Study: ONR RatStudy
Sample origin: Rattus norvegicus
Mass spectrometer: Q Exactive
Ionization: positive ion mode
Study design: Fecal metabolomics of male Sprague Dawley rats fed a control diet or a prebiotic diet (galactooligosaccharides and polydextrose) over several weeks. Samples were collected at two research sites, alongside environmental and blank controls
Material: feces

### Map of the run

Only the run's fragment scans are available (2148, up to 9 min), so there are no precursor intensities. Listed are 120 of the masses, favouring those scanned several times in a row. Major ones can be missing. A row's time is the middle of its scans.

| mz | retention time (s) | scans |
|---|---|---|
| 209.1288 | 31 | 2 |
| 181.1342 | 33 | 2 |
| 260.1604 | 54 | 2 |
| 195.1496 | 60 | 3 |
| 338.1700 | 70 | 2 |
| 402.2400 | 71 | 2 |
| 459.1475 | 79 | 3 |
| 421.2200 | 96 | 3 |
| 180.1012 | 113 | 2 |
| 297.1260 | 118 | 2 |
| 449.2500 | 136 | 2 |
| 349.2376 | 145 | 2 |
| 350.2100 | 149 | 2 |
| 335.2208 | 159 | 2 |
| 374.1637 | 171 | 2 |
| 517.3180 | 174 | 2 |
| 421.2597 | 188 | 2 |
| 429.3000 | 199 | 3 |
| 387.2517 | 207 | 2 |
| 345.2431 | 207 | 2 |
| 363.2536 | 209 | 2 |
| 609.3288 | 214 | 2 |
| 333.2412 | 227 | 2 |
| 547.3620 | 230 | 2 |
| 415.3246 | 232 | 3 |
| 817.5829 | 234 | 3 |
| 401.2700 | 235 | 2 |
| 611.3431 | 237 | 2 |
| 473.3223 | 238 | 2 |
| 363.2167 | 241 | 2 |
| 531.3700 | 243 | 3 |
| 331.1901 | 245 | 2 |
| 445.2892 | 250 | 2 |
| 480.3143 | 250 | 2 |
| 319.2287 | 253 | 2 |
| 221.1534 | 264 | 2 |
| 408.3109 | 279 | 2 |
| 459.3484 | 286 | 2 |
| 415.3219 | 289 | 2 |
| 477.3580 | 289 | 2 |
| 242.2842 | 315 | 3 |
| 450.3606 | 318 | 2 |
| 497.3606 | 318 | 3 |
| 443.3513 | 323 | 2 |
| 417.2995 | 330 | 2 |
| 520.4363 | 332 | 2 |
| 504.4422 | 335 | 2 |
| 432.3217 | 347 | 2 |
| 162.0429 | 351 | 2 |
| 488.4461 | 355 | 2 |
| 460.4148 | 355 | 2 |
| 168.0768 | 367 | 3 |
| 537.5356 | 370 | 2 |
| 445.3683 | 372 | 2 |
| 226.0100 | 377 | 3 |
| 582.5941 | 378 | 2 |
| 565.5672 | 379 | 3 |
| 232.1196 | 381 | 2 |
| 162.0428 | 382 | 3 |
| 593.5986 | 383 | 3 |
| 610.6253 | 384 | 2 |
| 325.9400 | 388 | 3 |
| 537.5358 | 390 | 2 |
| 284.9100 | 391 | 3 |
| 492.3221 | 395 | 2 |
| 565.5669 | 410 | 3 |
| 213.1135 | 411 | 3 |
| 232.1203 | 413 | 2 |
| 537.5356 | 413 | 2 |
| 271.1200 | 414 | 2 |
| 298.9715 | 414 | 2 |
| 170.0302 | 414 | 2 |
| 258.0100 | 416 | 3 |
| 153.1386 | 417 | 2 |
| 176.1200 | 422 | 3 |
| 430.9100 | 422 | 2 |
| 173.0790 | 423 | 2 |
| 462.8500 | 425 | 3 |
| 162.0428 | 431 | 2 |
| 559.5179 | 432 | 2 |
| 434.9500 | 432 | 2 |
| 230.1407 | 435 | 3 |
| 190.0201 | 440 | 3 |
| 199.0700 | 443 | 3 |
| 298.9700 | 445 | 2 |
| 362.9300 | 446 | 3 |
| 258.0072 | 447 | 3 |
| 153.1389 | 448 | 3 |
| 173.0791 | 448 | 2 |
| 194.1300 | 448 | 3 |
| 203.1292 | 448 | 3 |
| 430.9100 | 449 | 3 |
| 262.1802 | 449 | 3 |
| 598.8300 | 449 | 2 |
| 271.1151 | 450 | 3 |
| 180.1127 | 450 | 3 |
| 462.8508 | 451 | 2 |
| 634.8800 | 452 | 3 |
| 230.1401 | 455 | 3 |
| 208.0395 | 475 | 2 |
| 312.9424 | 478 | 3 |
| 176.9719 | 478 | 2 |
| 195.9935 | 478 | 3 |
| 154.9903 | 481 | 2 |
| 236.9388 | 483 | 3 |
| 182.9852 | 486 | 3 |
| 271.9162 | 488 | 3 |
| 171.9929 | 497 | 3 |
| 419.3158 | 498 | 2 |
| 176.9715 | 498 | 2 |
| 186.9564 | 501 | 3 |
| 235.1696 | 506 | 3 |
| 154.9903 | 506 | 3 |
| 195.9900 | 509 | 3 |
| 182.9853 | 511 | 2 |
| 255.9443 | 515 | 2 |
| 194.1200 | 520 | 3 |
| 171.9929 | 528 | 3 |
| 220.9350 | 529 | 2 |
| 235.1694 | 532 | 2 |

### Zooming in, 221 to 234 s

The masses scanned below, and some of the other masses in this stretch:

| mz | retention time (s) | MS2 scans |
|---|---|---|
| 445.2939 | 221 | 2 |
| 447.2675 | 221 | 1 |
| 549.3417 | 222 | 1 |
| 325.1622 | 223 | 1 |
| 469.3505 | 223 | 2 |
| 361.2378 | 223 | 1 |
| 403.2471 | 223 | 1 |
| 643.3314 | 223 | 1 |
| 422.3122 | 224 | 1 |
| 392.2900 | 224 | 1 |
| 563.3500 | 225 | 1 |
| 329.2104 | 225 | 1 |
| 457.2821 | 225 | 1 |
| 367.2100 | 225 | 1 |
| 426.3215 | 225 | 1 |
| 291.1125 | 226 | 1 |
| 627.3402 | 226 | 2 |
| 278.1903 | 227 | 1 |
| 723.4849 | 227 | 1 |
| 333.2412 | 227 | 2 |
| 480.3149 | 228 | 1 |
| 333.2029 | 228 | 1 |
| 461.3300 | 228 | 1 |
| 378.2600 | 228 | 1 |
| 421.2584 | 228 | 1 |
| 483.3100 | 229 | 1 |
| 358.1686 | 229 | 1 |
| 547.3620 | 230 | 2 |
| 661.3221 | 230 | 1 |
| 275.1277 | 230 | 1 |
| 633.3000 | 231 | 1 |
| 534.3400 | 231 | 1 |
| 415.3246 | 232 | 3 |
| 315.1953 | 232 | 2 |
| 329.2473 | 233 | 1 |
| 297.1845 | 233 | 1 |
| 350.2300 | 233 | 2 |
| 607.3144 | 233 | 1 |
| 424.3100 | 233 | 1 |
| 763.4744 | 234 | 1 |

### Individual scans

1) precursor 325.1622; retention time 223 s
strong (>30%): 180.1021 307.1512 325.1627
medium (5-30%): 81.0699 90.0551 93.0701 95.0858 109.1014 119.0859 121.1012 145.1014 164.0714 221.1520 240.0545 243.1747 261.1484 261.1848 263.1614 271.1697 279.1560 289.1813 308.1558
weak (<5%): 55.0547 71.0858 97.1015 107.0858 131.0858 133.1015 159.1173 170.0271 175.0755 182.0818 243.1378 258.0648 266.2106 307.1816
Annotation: Tentative composition C15H26NaO6+.
Annotated peaks:
55.0547: C4H7+
71.0858: C5H11+
81.0699: C6H9+
93.0701: C7H9+
95.0858: C7H11+
107.0858: C8H11+
109.1014: C8H13+
119.0859: C9H11+
121.1012: C9H13+
133.1015: C10H13+
145.1014: C11H13+
159.1173: C12H15+
175.0755: C11H11O2+
221.1520: C12H22NaO2+ loss of C3H4O4
263.1614: C14H24NaO3+ loss of CH2O3
279.1560: C14H24NaO4+ loss of CH2O2
307.1512: C15H24NaO5+ loss of H2O
325.1627: C15H26NaO6+ precursor

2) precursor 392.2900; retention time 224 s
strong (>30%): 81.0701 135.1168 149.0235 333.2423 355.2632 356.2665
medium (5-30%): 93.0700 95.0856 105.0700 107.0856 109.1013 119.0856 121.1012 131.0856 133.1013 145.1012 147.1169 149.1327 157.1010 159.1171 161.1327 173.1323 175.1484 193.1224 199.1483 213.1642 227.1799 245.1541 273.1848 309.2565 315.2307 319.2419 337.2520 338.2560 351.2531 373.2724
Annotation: Tentative composition C24H39O4+. What was isolated is the M+1 isotope of that ion.

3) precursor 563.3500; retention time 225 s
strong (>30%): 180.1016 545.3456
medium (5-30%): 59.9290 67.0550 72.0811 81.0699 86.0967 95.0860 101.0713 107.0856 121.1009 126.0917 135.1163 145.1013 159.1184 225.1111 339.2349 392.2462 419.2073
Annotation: Low-mass fragments fit 145.1013 C11H13+, 135.1163 C10H15+, 126.0917 C7H12NO+, 121.1009 C9H13+, 107.0856 C8H11+, 101.0713 C4H9N2O+, 95.0860 C7H11+, 86.0967 C5H12N+, 81.0699 C6H9+, 72.0811 C4H10N+, 67.0550 C5H7+. Commonly read as 86.0967 (leucine or isoleucine immonium), though other structures fit. No formula scored well. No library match.

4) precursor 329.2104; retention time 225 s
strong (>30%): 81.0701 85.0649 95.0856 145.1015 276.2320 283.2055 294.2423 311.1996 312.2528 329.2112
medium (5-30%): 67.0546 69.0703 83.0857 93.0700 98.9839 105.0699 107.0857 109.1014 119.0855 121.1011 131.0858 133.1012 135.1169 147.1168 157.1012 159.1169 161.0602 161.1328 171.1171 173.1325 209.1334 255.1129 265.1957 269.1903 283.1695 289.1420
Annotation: Tentative composition C21H29O3+.
Annotated peaks:
67.0546: C5H7+
69.0703: C5H9+
81.0701: C6H9+
83.0857: C6H11+
85.0649: C5H9O+
93.0700: C7H9+
95.0856: C7H11+
105.0699: C8H9+
107.0857: C8H11+
109.1014: C8H13+
119.0855: C9H11+
121.1011: C9H13+
131.0858: C10H11+ loss of C11H18O3
133.1012: C10H13+ loss of C11H16O3
135.1169: C10H15+ loss of C11H14O3
145.1015: C11H13+ loss of C10H16O3
147.1168: C11H15+ loss of C10H14O3
157.1012: C12H13+ loss of C9H16O3
159.1169: C12H15+ loss of C9H14O3
161.0602: C10H9O2+ loss of C11H20O
161.1328: C12H17+ loss of C9H12O3
171.1171: C13H15+ loss of C8H14O3
173.1325: C13H17+ loss of C8H12O3
209.1334: C16H17+ loss of C5H12O3
265.1957: C20H25+ loss of CH2O2 + H2O
269.1903: C19H25O+ loss of C2H4O2
283.1695: C19H23O2+ loss of C2H6O
283.2055: C20H27O+ loss of CH2O2
311.1996: C21H27O2+ loss of H2O
329.2112: C21H29O3+ precursor

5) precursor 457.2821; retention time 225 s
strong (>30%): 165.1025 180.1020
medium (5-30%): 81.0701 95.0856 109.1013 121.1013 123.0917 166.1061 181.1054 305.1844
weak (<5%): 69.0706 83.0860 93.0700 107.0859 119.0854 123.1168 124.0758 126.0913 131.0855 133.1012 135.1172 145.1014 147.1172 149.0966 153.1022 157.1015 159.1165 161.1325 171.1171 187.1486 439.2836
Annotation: Tentative composition C25H37N4O4+.
Annotated peaks:
81.0701: C6H9+
93.0700: C7H9+
95.0856: C7H11+
107.0859: C8H11+
109.1013: C8H13+
119.0854: C9H11+
121.1013: C9H13+
123.0917: C7H11N2+
135.1172: C10H15+
165.1025: C9H13N2O+
180.1020: C10H14NO2+
305.1844: C17H25N2O3+ loss of C8H12N2O

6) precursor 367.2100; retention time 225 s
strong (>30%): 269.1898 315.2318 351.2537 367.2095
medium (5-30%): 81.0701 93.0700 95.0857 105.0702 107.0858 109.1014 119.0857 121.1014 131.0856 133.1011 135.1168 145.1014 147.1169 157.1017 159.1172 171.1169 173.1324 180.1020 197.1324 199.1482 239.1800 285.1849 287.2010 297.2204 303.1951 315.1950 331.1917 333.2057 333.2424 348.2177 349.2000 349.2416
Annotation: Likely formula C20H30O6 ([M+H]+, ion C20H31O6+). This scan alone may not settle the call.
Annotated peaks:
81.0701: C6H9+
93.0700: C7H9+
95.0857: C7H11+
105.0702: C8H9+
107.0858: C8H11+
109.1014: C8H13+
119.0857: C9H11+
121.1014: C9H13+
131.0856: C10H11+
133.1011: C10H13+
135.1168: C10H15+
145.1014: C11H13+
147.1169: C11H15+
157.1017: C12H13+
159.1172: C12H15+
171.1169: C13H15+ loss of C7H16O6
173.1324: C13H17+ loss of C7H14O6
197.1324: C15H17+
199.1482: C15H19+ loss of C5H12O6
239.1800: C18H23+
269.1898: C19H25O+
285.1849: C19H25O2+
287.2010: C19H27O2+ loss of CH4O4
303.1951: C19H27O3+ loss of CH2O2 + H2O
331.1917: C20H27O4+ loss of 2 H2O
349.2000: C20H29O5+ loss of H2O
367.2095: C20H31O6+ precursor

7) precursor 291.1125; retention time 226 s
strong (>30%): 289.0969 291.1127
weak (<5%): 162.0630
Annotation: Formula candidates: C18H15N2O2+ 0.87. Top candidate: [M+H]+ of C18H14N2O2. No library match.

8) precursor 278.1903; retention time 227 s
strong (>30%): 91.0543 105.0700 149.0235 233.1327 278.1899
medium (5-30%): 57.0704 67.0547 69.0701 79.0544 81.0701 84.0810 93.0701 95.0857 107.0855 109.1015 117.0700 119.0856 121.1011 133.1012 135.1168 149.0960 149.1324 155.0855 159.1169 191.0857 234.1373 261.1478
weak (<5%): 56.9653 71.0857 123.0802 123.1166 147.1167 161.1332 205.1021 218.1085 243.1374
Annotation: Ion formula C20H24N+; adduct and structure open. Likely class: Dibenzocycloheptenes. This scan alone may not settle the call.
Annotated peaks:
57.0704: C4H9+
67.0547: C5H7+
69.0701: C5H9+
71.0857: C5H11+
79.0544: C6H7+ loss of C14H17N
81.0701: C6H9+ loss of C14H15N
84.0810: C5H10N+ loss of C15H14
91.0543: C7H7+ loss of C13H17N
93.0701: C7H9+ loss of C13H15N
95.0857: C7H11+ loss of C13H13N
105.0700: C8H9+ loss of C12H15N
107.0855: C8H11+ loss of C12H13N
109.1015: C8H13+ loss of C12H11N
117.0700: C9H9+ loss of C11H15N
119.0856: C9H11+ loss of C11H13N
121.1011: C9H13+ loss of C11H11N
123.1166: C9H15+ loss of C11H9N
133.1012: C10H13+ loss of C10H11N
135.1168: C10H15+ loss of C10H9N
147.1167: C11H15+ loss of C9H9N
149.1324: C11H17+ loss of C9H7N
155.0855: C12H11+ loss of C8H13N
159.1169: C12H15+ loss of C8H9N
161.1332: C12H17+ loss of C8H7N
191.0857: C15H11+ loss of C5H13N
205.1021: C16H13+ loss of C4H11N
233.1327: C18H17+ loss of C2H7N
278.1899: C20H24N+ precursor

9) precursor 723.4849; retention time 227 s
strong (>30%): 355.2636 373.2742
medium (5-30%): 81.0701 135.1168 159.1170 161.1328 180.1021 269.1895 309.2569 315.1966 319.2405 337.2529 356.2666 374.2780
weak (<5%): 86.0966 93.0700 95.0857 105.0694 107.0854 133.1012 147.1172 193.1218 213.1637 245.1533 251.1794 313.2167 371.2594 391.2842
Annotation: Low-mass fragments fit 161.1328 C12H17+, 159.1170 C12H15+, 135.1168 C10H15+, 81.0701 C6H9+. No formula scored well. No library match.

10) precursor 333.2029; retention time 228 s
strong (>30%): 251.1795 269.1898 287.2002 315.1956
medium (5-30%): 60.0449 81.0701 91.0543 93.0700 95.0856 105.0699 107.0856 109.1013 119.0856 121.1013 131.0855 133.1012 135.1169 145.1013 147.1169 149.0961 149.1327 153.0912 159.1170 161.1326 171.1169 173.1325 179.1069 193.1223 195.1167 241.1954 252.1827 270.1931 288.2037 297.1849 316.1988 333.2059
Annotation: Tentative composition C18H30NaO4+. The call may need more than this one scan.
Annotated peaks:
81.0701: C6H9+
91.0543: C7H7+
93.0700: C7H9+
95.0856: C7H11+
105.0699: C8H9+
107.0856: C8H11+
109.1013: C8H13+
119.0856: C9H11+
121.1013: C9H13+
131.0855: C10H11+
133.1012: C10H13+
135.1169: C10H15+ loss of C8H15NaO4
145.1013: C11H13+
147.1169: C11H15+ loss of C7H15NaO4
149.0961: C10H13O+ loss of C8H17NaO3
149.1327: C11H17+ loss of C7H13NaO4
153.0912: C9H13O2+ loss of C9H17NaO2
159.1170: C12H15+
161.1326: C12H17+ loss of C6H13NaO4
171.1169: C13H15+
173.1325: C13H17+
179.1069: C11H15O2+ loss of C7H15NaO2
193.1223: C12H17O2+ loss of C6H13NaO2
195.1167: C15H15+
241.1954: C18H25+
287.2002: C17H28NaO2+ loss of CH2O2
333.2059: C18H30NaO4+ precursor

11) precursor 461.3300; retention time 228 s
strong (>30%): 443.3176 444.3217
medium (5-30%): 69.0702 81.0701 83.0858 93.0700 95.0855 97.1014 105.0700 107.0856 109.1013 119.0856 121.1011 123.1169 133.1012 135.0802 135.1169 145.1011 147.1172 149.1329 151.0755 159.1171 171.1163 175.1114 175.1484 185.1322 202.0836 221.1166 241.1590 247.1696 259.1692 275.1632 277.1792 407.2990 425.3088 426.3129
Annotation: Neutral losses: 2 H2O to 425.3088. Low-mass fragments fit 171.1163 C13H15+, 159.1171 C12H15+, 149.1329 C11H17+, 147.1172 C11H15+, 145.1011 C11H13+, 135.1169 C10H15+, 133.1012 C10H13+, 123.1169 C9H15+, 121.1011 C9H13+, 119.0856 C9H11+, 109.1013 C8H13+, 107.0856 C8H11+, 105.0700 C8H9+, 97.1014 C7H13+, 95.0855 C7H11+, 93.0700 C7H9+, 83.0858 C6H11+, 81.0701 C6H9+, 69.0702 C5H9+. No formula scored well. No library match.

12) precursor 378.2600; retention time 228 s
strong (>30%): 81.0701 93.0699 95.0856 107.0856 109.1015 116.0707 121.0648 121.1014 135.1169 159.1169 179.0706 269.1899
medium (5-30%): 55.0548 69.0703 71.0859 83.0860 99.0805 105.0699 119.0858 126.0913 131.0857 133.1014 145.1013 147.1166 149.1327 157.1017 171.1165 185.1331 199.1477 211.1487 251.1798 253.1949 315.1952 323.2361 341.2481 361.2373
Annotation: Formula candidates: C17H36N3O6+ 0.61. Assuming C17H36N3O6+: assigned product ions: 199.1477 C15H19+, 185.1331 C14H17+, 179.0706 C10H11O3+, 171.1165 C13H15+, 159.1169 C12H15+, 157.1017 C12H13+, 149.1327 C11H17+, 147.1166 C11H15+, 145.1013 C11H13+, 135.1169 C10H15+, 133.1014 C10H13+, 131.0857 C10H11+, 126.0913 C7H12NO+, 121.1014 C9H13+, 121.0648 C8H9O+, 119.0858 C9H11+, 116.0707 C5H10NO2+, 109.1015 C8H13+, 107.0856 C8H11+, 105.0699 C8H9+, 99.0805 C6H11O+, 95.0856 C7H11+, 93.0699 C7H9+, 83.0860 C6H11+, 81.0701 C6H9+, 71.0859 C5H11+, 69.0703 C5H9+, 55.0548 C4H7+. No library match.

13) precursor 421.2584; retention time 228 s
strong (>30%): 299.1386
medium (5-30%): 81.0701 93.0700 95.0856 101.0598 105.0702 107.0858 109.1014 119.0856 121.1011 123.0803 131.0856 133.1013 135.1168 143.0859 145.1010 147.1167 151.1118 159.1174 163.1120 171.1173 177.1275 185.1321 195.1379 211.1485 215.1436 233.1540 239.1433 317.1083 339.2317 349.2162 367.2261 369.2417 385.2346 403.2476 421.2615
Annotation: Tentative composition C24H37O6+.
Annotated peaks:
81.0701: C6H9+
93.0700: C7H9+
95.0856: C7H11+
101.0598: C5H9O2+
105.0702: C8H9+
107.0858: C8H11+
109.1014: C8H13+
119.0856: C9H11+
121.1011: C9H13+
123.0803: C8H11O+
131.0856: C10H11+
133.1013: C10H13+
135.1168: C10H15+
143.0859: C11H11+
145.1010: C11H13+
147.1167: C11H15+
151.1118: C10H15O+
159.1174: C12H15+
163.1120: C11H15O+
171.1173: C13H15+
177.1275: C12H17O+
185.1321: C14H17+
195.1379: C12H19O2+
211.1485: C16H19+
215.1436: C15H19O+
233.1540: C15H21O2+ loss of C9H16O4
339.2317: C23H31O2+
349.2162: C24H29O2+
367.2261: C24H31O3+ loss of 3 H2O
403.2476: C24H35O5+ loss of H2O
421.2615: C24H37O6+ precursor

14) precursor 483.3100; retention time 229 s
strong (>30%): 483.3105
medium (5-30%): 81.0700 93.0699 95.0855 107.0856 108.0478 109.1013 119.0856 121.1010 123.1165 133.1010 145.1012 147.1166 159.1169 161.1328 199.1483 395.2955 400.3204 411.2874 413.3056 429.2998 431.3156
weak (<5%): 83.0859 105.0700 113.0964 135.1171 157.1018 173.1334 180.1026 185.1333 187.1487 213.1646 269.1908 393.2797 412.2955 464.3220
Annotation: Tentative composition C28H44NaO5+.
Annotated peaks:
81.0700: C6H9+
83.0859: C6H11+
93.0699: C7H9+
95.0855: C7H11+
105.0700: C8H9+
107.0856: C8H11+
109.1013: C8H13+
113.0964: C7H13O+
119.0856: C9H11+
121.1010: C9H13+
123.1165: C9H15+
133.1010: C10H13+
135.1171: C10H15+
145.1012: C11H13+
147.1166: C11H15+
157.1018: C12H13+
159.1169: C12H15+
161.1328: C12H17+
173.1334: C13H17+
185.1333: C14H17+
187.1487: C14H19+
199.1483: C15H19+
213.1646: C16H21+
269.1908: C19H25O+
393.2797: C27H37O2+
395.2955: C27H39O2+
413.3056: C27H41O3+ loss of CH3NaO2
483.3105: C28H44NaO5+ precursor

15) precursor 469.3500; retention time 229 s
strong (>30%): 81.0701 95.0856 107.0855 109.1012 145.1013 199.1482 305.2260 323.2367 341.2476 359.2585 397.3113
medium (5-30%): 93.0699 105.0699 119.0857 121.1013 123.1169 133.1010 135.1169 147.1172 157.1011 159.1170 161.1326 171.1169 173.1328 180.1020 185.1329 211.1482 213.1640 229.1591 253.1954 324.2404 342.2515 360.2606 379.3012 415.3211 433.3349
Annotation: Likely formula C27H48O6 ([M+H]+, ion C27H49O6+). This scan alone may not settle the call.
Annotated peaks:
81.0701: C6H9+
93.0699: C7H9+
95.0856: C7H11+
105.0699: C8H9+
107.0855: C8H11+
109.1012: C8H13+
119.0857: C9H11+
121.1013: C9H13+
123.1169: C9H15+
133.1010: C10H13+
135.1169: C10H15+
145.1013: C11H13+
147.1172: C11H15+
157.1011: C12H13+
159.1170: C12H15+
161.1326: C12H17+
171.1169: C13H15+
173.1328: C13H17+
185.1329: C14H17+
199.1482: C15H19+
211.1482: C16H19+
213.1640: C16H21+
229.1591: C16H21O+
253.1954: C19H25+
379.3012: C27H39O+
397.3113: C27H41O2+
415.3211: C27H43O3+ loss of 3 H2O

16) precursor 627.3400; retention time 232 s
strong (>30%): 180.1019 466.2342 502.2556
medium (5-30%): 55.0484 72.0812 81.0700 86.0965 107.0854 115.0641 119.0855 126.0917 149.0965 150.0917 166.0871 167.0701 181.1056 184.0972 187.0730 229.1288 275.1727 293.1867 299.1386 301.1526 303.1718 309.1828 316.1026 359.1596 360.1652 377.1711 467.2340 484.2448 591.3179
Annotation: Likely formula C33H46N4O8 ([M+H]+, ion C33H47N4O8+). Likely class: Tetrapyrroles and derivatives. This scan alone may not settle the call.
Annotated peaks:
72.0812: C4H10N+
81.0700: C6H9+
86.0965: C5H12N+
107.0854: C8H11+
119.0855: C9H11+
126.0917: C7H12NO+
149.0965: C10H13O+
150.0917: C9H12NO+
166.0871: C9H12NO2+
167.0701: C9H11O3+
180.1019: C10H14NO2+
184.0972: C9H14NO3+
229.1288: C9H17N4O3+
275.1727: C11H23N4O4+
293.1867: C16H25N2O3+
299.1386: C17H19N2O3+
303.1718: C17H23N2O3+
309.1828: C16H25N2O4+
316.1026: C13H18NO8+
359.1596: C19H23N2O5+
377.1711: C19H25N2O6+
466.2342: C26H32N3O5+ loss of C7H15NO3
467.2340: C30H31N2O3+
484.2448: C26H34N3O6+ loss of C7H13NO2
502.2556: C26H36N3O7+ loss of C7H11NO
591.3179: C33H43N4O6+ loss of 2 H2O

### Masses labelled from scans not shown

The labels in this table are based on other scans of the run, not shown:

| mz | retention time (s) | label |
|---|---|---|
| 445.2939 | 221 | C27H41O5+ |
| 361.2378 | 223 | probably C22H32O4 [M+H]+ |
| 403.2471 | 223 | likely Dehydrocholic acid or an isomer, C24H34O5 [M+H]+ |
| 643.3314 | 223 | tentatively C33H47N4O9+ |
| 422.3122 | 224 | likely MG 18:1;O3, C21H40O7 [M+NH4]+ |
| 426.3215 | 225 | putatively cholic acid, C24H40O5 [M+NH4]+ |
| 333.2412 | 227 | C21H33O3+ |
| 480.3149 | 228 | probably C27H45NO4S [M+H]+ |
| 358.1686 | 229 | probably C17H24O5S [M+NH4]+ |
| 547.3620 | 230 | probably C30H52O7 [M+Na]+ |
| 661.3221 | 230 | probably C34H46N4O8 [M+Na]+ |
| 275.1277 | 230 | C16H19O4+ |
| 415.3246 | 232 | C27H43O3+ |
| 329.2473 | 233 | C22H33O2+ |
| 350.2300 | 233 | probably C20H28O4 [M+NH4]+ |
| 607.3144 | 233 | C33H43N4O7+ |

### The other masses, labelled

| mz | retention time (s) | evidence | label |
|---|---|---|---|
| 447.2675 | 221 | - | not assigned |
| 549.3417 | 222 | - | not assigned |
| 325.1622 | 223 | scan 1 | tentatively C15H26NaO6+ |
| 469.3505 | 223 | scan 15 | probably C27H48O6 [M+H]+ |
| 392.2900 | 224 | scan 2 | perhaps an isotope peak of C24H39O4+ |
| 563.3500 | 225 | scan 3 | not assigned |
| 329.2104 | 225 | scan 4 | tentatively C21H29O3+ |
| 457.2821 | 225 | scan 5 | tentatively C25H37N4O4+ |
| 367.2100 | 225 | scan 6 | probably C20H30O6 [M+H]+ |
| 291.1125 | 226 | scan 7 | not assigned |
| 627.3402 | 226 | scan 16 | probably C33H46N4O8 [M+H]+ |
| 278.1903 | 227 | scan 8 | probably C20H24N+ |
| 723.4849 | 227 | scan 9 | not assigned |
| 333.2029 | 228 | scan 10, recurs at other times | tentatively C18H30NaO4+ (perhaps background, or a peak's tail) |
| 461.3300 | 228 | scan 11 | not assigned |
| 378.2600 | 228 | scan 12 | not assigned |
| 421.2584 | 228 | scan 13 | tentatively C24H37O6+ |
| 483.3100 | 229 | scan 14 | tentatively C28H44NaO5+ |
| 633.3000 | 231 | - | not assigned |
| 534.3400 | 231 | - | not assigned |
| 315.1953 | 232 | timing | probably [M+H-H2O]+ of the molecule that gives 350.2300 (C20H28O4) |
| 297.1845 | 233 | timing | probably [M+H-2H2O]+ of the molecule that gives 350.2300 (C20H28O4) |
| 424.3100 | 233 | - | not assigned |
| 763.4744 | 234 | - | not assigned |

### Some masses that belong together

- At 233 s, 3 masses probably come from one molecule, C20H28O4: 350.2300 [M+NH4]+, 315.1953 [M+H-H2O]+ and 297.1845 [M+H-2H2O]+.